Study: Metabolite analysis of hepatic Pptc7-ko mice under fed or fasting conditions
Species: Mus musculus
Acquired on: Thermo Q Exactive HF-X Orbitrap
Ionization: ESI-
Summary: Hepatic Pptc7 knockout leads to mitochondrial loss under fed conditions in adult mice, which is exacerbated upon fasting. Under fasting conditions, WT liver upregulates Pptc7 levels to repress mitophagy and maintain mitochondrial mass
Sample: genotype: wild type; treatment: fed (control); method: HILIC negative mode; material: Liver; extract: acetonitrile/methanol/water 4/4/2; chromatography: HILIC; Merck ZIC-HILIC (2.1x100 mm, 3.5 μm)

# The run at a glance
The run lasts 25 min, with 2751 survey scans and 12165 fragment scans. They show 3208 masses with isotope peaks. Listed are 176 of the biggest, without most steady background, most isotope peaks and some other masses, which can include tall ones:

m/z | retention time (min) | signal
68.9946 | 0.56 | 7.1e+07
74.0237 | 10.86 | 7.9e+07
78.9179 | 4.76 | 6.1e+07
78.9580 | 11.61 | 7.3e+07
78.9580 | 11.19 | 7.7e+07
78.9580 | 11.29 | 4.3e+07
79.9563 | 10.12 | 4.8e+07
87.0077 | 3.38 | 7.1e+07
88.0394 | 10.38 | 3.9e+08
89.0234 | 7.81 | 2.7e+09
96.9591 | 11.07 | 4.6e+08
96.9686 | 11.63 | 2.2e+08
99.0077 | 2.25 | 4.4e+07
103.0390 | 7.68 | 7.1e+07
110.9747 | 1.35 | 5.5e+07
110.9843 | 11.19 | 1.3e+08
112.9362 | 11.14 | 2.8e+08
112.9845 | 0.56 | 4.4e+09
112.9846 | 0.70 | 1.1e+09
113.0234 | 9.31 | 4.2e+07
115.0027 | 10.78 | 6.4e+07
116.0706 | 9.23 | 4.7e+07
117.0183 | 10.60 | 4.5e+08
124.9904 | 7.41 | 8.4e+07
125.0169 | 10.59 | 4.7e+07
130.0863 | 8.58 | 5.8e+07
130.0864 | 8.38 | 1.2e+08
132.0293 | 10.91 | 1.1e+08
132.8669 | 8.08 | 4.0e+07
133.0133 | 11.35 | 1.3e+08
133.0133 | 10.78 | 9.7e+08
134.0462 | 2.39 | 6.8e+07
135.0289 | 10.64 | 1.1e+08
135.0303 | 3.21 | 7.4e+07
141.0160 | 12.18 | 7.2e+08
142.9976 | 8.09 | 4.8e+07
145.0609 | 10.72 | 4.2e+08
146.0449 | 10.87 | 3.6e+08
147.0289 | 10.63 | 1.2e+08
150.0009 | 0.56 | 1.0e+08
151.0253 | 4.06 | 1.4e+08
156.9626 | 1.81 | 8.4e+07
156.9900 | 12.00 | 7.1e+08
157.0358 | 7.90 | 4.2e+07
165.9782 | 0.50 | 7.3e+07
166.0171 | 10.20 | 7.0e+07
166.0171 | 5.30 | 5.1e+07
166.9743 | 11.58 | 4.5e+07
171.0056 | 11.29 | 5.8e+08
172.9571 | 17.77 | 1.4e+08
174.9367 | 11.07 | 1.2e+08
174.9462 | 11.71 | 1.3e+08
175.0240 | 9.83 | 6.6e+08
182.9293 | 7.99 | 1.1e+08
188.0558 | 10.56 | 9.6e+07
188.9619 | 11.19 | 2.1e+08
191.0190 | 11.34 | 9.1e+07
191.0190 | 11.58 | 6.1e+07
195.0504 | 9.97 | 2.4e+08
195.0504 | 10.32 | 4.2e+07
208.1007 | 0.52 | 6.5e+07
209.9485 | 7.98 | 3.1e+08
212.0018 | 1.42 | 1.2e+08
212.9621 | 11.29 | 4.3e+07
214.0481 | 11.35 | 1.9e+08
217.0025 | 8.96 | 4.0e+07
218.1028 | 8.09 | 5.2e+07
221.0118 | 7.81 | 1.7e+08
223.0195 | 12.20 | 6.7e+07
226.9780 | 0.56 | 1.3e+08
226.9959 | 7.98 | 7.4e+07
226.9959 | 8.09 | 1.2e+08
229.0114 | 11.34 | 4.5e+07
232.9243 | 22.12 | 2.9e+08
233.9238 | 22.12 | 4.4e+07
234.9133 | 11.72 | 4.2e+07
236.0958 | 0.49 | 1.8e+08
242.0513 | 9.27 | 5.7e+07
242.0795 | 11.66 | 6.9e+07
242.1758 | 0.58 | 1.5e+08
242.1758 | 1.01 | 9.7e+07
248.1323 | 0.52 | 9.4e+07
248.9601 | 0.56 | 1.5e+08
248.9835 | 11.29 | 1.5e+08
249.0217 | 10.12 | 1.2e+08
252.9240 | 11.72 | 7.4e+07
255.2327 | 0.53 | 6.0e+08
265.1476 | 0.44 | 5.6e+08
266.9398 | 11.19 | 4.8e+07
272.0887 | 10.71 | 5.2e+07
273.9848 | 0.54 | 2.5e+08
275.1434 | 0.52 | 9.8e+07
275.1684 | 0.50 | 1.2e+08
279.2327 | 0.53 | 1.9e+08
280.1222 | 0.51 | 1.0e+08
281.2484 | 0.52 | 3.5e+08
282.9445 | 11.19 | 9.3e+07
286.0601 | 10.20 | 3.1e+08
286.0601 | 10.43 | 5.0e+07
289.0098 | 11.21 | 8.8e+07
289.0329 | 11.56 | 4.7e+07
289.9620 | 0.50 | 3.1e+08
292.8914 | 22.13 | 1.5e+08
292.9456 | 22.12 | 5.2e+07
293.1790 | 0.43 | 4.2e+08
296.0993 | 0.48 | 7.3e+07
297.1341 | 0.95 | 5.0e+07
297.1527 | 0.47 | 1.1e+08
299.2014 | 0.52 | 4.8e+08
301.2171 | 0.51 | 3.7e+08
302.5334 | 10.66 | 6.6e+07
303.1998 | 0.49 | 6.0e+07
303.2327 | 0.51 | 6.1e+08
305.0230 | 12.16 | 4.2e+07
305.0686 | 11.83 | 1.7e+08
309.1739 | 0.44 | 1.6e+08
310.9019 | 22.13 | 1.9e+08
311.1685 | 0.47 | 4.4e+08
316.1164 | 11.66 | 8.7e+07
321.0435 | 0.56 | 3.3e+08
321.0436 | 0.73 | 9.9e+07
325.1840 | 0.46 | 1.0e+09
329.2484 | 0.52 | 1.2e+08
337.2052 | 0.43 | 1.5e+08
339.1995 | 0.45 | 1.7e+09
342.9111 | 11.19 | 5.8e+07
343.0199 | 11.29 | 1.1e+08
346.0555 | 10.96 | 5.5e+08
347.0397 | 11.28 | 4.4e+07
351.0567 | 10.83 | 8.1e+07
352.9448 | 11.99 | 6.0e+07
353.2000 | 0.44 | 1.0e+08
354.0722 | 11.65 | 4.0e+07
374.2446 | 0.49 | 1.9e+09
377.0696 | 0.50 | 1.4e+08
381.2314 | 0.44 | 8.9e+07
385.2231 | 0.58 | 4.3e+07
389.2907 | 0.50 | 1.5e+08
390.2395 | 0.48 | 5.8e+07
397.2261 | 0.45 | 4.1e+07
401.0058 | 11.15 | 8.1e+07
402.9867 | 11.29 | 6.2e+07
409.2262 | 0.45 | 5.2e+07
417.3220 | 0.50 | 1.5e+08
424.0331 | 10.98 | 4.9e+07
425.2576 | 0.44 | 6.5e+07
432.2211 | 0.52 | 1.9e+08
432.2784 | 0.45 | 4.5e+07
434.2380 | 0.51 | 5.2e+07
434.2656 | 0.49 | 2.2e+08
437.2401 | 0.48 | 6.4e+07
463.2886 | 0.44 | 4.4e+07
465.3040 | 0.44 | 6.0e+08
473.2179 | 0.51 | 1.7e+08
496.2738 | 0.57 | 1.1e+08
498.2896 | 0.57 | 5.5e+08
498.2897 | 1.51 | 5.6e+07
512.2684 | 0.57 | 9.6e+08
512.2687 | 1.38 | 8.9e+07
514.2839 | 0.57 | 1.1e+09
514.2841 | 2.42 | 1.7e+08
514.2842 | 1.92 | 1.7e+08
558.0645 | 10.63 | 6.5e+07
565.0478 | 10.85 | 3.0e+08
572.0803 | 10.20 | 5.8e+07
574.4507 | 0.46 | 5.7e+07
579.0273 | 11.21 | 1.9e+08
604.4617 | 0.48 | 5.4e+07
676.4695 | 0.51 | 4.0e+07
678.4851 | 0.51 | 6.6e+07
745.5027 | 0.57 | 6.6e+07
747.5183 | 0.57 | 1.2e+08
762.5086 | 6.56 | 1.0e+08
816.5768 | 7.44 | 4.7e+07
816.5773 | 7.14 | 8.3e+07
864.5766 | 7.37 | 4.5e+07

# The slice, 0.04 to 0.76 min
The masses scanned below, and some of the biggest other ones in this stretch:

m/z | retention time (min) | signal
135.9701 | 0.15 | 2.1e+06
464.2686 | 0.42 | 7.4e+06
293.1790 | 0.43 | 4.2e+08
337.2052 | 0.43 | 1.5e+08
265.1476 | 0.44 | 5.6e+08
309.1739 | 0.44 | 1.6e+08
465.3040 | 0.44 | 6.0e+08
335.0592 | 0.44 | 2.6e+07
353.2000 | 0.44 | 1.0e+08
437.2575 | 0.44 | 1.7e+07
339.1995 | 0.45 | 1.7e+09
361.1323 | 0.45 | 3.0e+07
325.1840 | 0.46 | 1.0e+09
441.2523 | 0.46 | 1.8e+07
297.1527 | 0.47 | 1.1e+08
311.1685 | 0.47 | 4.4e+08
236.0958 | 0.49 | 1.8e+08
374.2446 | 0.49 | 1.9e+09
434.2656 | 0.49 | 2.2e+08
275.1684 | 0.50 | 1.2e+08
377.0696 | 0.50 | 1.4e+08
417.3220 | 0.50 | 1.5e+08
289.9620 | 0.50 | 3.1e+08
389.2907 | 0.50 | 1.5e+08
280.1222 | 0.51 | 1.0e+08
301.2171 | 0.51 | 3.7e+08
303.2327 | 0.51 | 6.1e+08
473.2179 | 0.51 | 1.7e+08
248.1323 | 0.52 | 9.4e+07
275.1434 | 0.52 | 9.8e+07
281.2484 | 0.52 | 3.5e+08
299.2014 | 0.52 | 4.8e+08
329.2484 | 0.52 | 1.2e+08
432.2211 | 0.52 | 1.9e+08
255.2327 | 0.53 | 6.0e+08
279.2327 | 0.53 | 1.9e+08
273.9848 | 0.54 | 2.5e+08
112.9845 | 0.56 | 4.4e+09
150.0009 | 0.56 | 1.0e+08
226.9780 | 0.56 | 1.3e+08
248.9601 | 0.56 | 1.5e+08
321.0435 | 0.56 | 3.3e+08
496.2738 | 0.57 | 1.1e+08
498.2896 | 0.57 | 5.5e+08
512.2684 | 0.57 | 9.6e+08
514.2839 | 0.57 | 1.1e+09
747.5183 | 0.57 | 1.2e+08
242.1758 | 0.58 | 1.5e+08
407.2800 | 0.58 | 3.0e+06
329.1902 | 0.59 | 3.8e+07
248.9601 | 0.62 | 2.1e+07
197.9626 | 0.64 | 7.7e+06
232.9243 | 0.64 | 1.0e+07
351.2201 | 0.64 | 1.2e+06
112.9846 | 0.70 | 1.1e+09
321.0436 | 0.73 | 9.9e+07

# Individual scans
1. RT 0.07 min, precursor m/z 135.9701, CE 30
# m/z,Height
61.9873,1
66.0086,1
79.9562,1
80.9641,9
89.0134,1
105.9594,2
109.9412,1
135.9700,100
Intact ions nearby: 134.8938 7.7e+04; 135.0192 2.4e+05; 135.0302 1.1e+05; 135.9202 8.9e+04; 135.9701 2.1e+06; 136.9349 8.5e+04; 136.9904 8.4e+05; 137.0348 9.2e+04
Likely formula C2H3NO4S ([M-H]-, ion C2H2NO4S-).
Candidates for C2H3NO4S [M-H]-, with the chance of each:
isocyanatomethanesulfonic acid, O=C=NCS(=O)(=O)O 0.19
O=C1COS(=O)(=O)N1 (in silico) 0.05
not listed 0.76
Annotated peaks:
m/z 80.9641 HO3S-
m/z 105.9594 CNO3S-
m/z 135.9700 C2H2NO4S- (precursor)

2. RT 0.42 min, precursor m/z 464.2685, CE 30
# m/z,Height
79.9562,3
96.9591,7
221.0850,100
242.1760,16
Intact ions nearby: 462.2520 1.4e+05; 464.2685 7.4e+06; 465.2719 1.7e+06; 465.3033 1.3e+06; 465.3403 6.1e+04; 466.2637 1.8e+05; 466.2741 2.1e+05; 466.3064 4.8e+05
Ranked ion formulas (unconfirmed): C22H42NO7S-, score 0.36.

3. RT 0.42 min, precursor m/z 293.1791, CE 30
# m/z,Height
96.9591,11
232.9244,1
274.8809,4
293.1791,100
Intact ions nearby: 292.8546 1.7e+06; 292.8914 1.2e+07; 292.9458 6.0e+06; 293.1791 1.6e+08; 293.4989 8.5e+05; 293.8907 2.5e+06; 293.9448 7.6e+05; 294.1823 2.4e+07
Ion formula C14H29O4S-; adduct and structure open. Class: Organic sulfuric acids and derivatives.
Candidates for C14H30O4S [M-H]-, with the chance of each:
sodium-tetradecyl-sulfate, CCCCC(CC)CCC(CC(C)C)OS(=O)(=O)O 0.18
Myristyl sulfate, CCCCCCCCCCCCCCOS(=O)(=O)O 0.04
not listed 0.78
Annotated peaks:
m/z 96.9591 HO4S-
m/z 293.1791 C14H29O4S- (precursor)

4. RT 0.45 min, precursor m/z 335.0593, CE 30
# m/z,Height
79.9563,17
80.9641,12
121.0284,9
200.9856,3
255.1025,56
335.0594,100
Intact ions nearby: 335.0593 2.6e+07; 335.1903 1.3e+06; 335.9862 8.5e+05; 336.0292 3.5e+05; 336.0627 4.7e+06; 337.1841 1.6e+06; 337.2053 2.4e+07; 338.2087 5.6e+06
Likely formula C16H16O6S ([M-H]-, ion C16H15O6S-).
Candidates for C16H16O6S [M-H]-, with the chance of each:
COc1ccc(C2COc3cc(OS(=O)(=O)O)ccc3C2)cc1 (in silico) 0.05
COc1ccc(C2CCc3cc(OS(=O)(=O)O)ccc3O2)cc1 (in silico) 0.05
COc1ccc(C2CCc3ccc(OS(=O)(=O)O)cc3O2)cc1 (in silico) 0.03
not listed 0.87
Annotated peaks:
m/z 80.9641 HO3S-
m/z 121.0284 C7H5O2-
m/z 200.9856 C7H5O5S-
m/z 255.1025 C16H15O3-
m/z 335.0594 C16H15O6S- (precursor)

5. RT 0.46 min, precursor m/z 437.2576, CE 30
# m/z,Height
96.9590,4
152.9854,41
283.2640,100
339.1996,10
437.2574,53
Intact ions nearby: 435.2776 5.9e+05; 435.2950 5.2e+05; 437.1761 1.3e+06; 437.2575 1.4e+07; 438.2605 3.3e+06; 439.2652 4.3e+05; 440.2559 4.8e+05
Best ion formula, uncertain: C21H41O7S-.
Annotated peaks:
m/z 152.9854 C3H5O5S-
m/z 283.2640 C18H35O2-
m/z 339.1996 C19H31O3S-
m/z 437.2574 C21H41O7S- (precursor)

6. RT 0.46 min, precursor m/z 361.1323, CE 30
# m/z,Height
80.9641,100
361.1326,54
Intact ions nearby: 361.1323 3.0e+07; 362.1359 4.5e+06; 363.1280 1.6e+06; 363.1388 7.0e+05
Likely Dicyclohexyl sulfosuccinate, O=C(CC(C(=O)OC1CCCCC1)S(=O)(=O)O)OC1CCCCC1 (C16H26O7S, [M-H]-).
Candidates for C16H26O7S [M-H]-, with the chance of each:
Dicyclohexyl sulfosuccinate, O=C(CC(C(=O)OC1CCCCC1)S(=O)(=O)O)OC1CCCCC1 0.89
not listed 0.11
Annotated peaks:
m/z 80.9641 HO3S-
m/z 361.1326 C16H25O7S- (precursor)

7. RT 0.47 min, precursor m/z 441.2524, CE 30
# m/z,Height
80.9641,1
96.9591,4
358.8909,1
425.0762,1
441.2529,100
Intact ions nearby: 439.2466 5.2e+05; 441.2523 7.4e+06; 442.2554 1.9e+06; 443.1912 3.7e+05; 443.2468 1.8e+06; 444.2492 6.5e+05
Best ion formula, uncertain: C20H41O8S-. This ion alone may not settle the call.
Annotated peaks:
m/z 80.9641 HO3S-
m/z 96.9591 HO4S-
m/z 441.2529 C20H41O8S- (precursor)

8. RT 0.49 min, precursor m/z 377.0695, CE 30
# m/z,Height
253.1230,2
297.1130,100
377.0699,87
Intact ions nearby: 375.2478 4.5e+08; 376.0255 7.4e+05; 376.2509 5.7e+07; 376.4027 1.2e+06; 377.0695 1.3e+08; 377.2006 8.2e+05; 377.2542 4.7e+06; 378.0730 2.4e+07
Likely formula C18H18O7S ([M-H]-, ion C18H17O7S-).
Annotated peaks:
m/z 297.1130 C18H17O4-
m/z 377.0699 C18H17O7S- (precursor)

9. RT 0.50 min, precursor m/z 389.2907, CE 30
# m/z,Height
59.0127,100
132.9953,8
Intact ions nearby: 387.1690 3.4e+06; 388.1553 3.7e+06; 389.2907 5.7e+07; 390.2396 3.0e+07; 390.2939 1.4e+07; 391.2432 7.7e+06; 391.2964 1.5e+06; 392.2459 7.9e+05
Ion formula C21H41O6-; adduct and structure open.
Annotated peaks:
m/z 59.0127 C2H3O2-

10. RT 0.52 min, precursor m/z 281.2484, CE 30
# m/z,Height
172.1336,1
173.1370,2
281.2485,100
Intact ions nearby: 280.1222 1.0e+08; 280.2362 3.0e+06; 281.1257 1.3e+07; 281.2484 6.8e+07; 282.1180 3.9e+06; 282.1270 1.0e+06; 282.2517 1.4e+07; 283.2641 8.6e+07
Ion formula C18H33O2-; adduct and structure open. Possibly formed in the source.

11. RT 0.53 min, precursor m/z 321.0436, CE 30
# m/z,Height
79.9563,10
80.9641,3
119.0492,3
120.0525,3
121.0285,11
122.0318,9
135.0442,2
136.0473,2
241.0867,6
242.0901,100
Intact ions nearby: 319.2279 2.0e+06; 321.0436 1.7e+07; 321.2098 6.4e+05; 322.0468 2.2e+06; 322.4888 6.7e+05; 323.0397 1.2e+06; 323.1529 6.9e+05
Likely formula C15H14O6S ([M-H]-, ion C15H13O6S-). Some main peaks are unassigned, so the spectrum may be mixed.

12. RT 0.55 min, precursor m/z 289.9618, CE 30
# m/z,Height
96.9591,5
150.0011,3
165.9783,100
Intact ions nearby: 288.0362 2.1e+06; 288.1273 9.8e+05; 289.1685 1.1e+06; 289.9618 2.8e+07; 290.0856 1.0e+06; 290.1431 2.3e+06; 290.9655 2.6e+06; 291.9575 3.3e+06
Likely formula C9H9NO4S3 ([M-H]-, ion C9H8NO4S3-). Class: Benzothiazoles.
Candidates for C9H9NO4S3 [M-H]-, with the chance of each:
O=S(=O)(O)OCCSc1nc2ccccc2s1 (in silico) 0.21
not listed 0.79
Annotated peaks:
m/z 96.9591 HO4S-
m/z 165.9783 C7H4NS2-

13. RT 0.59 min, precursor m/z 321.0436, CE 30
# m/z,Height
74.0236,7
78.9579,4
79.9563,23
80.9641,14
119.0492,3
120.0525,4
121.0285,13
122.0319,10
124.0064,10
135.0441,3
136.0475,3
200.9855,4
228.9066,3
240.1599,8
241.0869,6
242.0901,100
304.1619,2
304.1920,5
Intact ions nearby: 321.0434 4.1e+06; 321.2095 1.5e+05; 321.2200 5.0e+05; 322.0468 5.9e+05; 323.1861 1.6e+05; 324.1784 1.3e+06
Likely formula C15H14O6S ([M-H]-, ion C15H13O6S-). Some main peaks are unassigned, so the spectrum may be mixed.

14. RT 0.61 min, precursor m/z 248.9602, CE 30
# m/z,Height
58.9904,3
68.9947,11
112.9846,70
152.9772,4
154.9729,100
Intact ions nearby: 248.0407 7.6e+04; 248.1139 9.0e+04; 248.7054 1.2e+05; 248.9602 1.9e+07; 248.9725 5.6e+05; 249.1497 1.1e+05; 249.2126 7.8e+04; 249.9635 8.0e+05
Likely inorganic or metal-containing ion.

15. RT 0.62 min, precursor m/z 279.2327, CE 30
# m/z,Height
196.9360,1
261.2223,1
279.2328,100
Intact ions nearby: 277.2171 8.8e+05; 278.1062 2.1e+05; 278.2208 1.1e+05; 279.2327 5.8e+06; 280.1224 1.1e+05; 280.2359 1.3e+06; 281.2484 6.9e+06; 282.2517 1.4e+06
Ion formula C18H31O2-; adduct and structure open. This scan alone may not settle the call.

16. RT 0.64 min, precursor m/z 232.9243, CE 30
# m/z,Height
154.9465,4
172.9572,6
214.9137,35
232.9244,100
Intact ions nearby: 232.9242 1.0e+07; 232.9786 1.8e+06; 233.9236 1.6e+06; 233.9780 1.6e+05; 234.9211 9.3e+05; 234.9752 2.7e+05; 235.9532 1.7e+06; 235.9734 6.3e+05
Likely inorganic or metal-containing ion.

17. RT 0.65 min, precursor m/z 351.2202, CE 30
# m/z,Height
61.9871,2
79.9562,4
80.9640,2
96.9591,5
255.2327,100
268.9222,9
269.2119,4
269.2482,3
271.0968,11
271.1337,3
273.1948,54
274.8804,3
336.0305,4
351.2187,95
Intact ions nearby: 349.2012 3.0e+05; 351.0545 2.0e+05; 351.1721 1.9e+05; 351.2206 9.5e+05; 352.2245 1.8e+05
Best ion formula, uncertain: C17H35O5S-. This ion alone may not settle the call.
Annotated peaks:
m/z 96.9591 HO4S-
m/z 255.2327 C16H31O2-
m/z 269.2119 C16H29O3-
m/z 351.2187 C17H35O5S- (precursor)

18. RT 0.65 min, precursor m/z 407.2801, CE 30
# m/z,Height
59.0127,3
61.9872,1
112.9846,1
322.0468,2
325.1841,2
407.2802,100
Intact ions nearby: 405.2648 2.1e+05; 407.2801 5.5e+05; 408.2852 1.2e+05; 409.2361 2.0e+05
Ion formula C24H39O5-; adduct and structure open. This scan alone may not settle the call.

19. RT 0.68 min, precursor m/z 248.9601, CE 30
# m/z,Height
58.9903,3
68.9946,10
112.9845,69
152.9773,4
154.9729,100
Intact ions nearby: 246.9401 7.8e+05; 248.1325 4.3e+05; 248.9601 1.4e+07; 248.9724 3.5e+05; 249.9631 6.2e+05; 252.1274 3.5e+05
Likely inorganic or metal-containing ion.

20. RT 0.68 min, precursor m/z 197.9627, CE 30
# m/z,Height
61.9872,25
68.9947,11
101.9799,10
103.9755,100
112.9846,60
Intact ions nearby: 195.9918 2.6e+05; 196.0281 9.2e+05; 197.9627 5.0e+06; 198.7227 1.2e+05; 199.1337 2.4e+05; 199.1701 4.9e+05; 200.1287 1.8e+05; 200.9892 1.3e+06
Likely inorganic or metal-containing ion.

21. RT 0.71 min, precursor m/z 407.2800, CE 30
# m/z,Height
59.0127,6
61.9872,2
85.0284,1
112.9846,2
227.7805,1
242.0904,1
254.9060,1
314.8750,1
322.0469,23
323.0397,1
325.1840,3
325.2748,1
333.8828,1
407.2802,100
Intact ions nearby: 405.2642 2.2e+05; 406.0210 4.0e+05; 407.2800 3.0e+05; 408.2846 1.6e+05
Best ion formula, uncertain: C24H39O5-.

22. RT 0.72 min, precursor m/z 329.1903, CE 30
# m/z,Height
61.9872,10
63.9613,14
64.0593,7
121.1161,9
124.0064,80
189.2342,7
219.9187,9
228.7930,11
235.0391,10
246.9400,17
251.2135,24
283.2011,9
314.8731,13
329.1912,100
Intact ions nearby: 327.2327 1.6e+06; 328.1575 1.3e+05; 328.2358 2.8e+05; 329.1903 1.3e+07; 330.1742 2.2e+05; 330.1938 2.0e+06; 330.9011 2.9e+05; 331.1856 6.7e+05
Ranked ion formulas (unconfirmed): C16H29N2O3S-, score 0.12.

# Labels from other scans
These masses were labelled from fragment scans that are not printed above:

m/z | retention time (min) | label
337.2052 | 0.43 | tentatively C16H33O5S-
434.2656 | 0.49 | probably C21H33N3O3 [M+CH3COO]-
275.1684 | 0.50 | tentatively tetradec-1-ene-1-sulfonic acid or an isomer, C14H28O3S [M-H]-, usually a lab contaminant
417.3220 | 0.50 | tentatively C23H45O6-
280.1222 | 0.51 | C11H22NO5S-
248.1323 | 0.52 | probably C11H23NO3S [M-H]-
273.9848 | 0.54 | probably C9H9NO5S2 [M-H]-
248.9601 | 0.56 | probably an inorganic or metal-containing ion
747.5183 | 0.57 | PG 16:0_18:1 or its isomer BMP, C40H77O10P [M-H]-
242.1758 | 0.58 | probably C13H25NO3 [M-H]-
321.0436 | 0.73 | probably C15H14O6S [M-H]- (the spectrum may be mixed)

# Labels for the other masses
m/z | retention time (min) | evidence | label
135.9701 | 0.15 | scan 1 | probably C2H3NO4S [M-H]-
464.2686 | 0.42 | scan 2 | unlabelled
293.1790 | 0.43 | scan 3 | C14H29O4S-
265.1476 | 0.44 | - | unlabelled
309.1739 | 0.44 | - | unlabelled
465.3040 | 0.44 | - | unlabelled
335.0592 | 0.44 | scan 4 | probably C16H16O6S [M-H]-
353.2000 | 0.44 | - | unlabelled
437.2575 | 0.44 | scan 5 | tentatively C21H41O7S-
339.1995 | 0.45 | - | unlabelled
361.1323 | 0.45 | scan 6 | likely Dicyclohexyl sulfosuccinate, C16H26O7S [M-H]-, usually a lab contaminant
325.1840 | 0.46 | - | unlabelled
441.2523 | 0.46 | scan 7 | tentatively C20H41O8S-
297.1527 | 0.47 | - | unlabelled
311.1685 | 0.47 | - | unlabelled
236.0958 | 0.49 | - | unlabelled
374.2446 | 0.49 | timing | probably [M-H]- of the molecule that gives 434.2656 (C21H33N3O3)
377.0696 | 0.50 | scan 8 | probably C18H18O7S [M-H]-
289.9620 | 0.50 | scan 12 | probably C9H9NO4S3 [M-H]-
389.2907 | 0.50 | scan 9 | C21H41O6-
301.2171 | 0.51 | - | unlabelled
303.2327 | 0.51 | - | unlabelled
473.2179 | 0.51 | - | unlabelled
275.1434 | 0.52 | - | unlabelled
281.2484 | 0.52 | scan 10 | probably C18H33O2-
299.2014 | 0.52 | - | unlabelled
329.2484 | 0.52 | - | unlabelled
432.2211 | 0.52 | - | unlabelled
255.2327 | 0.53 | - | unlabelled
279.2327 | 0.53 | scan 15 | probably C18H31O2-
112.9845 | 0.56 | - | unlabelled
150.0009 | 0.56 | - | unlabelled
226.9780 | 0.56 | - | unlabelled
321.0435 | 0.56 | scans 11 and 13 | probably C15H14O6S [M-H]- (the spectrum may be mixed)
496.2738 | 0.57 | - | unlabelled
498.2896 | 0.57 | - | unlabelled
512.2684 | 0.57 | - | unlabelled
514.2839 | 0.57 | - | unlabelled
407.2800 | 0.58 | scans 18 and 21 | probably C24H39O5-
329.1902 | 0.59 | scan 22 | unlabelled
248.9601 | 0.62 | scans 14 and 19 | probably an inorganic or metal-containing ion
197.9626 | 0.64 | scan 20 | probably an inorganic or metal-containing ion
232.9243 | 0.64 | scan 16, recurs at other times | probably an inorganic or metal-containing ion (perhaps background, or a peak's tail)
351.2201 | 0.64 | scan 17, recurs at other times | tentatively C17H35O5S- (perhaps background, or a peak's tail)
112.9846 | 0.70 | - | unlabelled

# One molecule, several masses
- At 0.49 min, 2 masses probably come from one molecule, C21H33N3O3: 434.2656 [M+CH3COO]- and 374.2446 [M-H]-.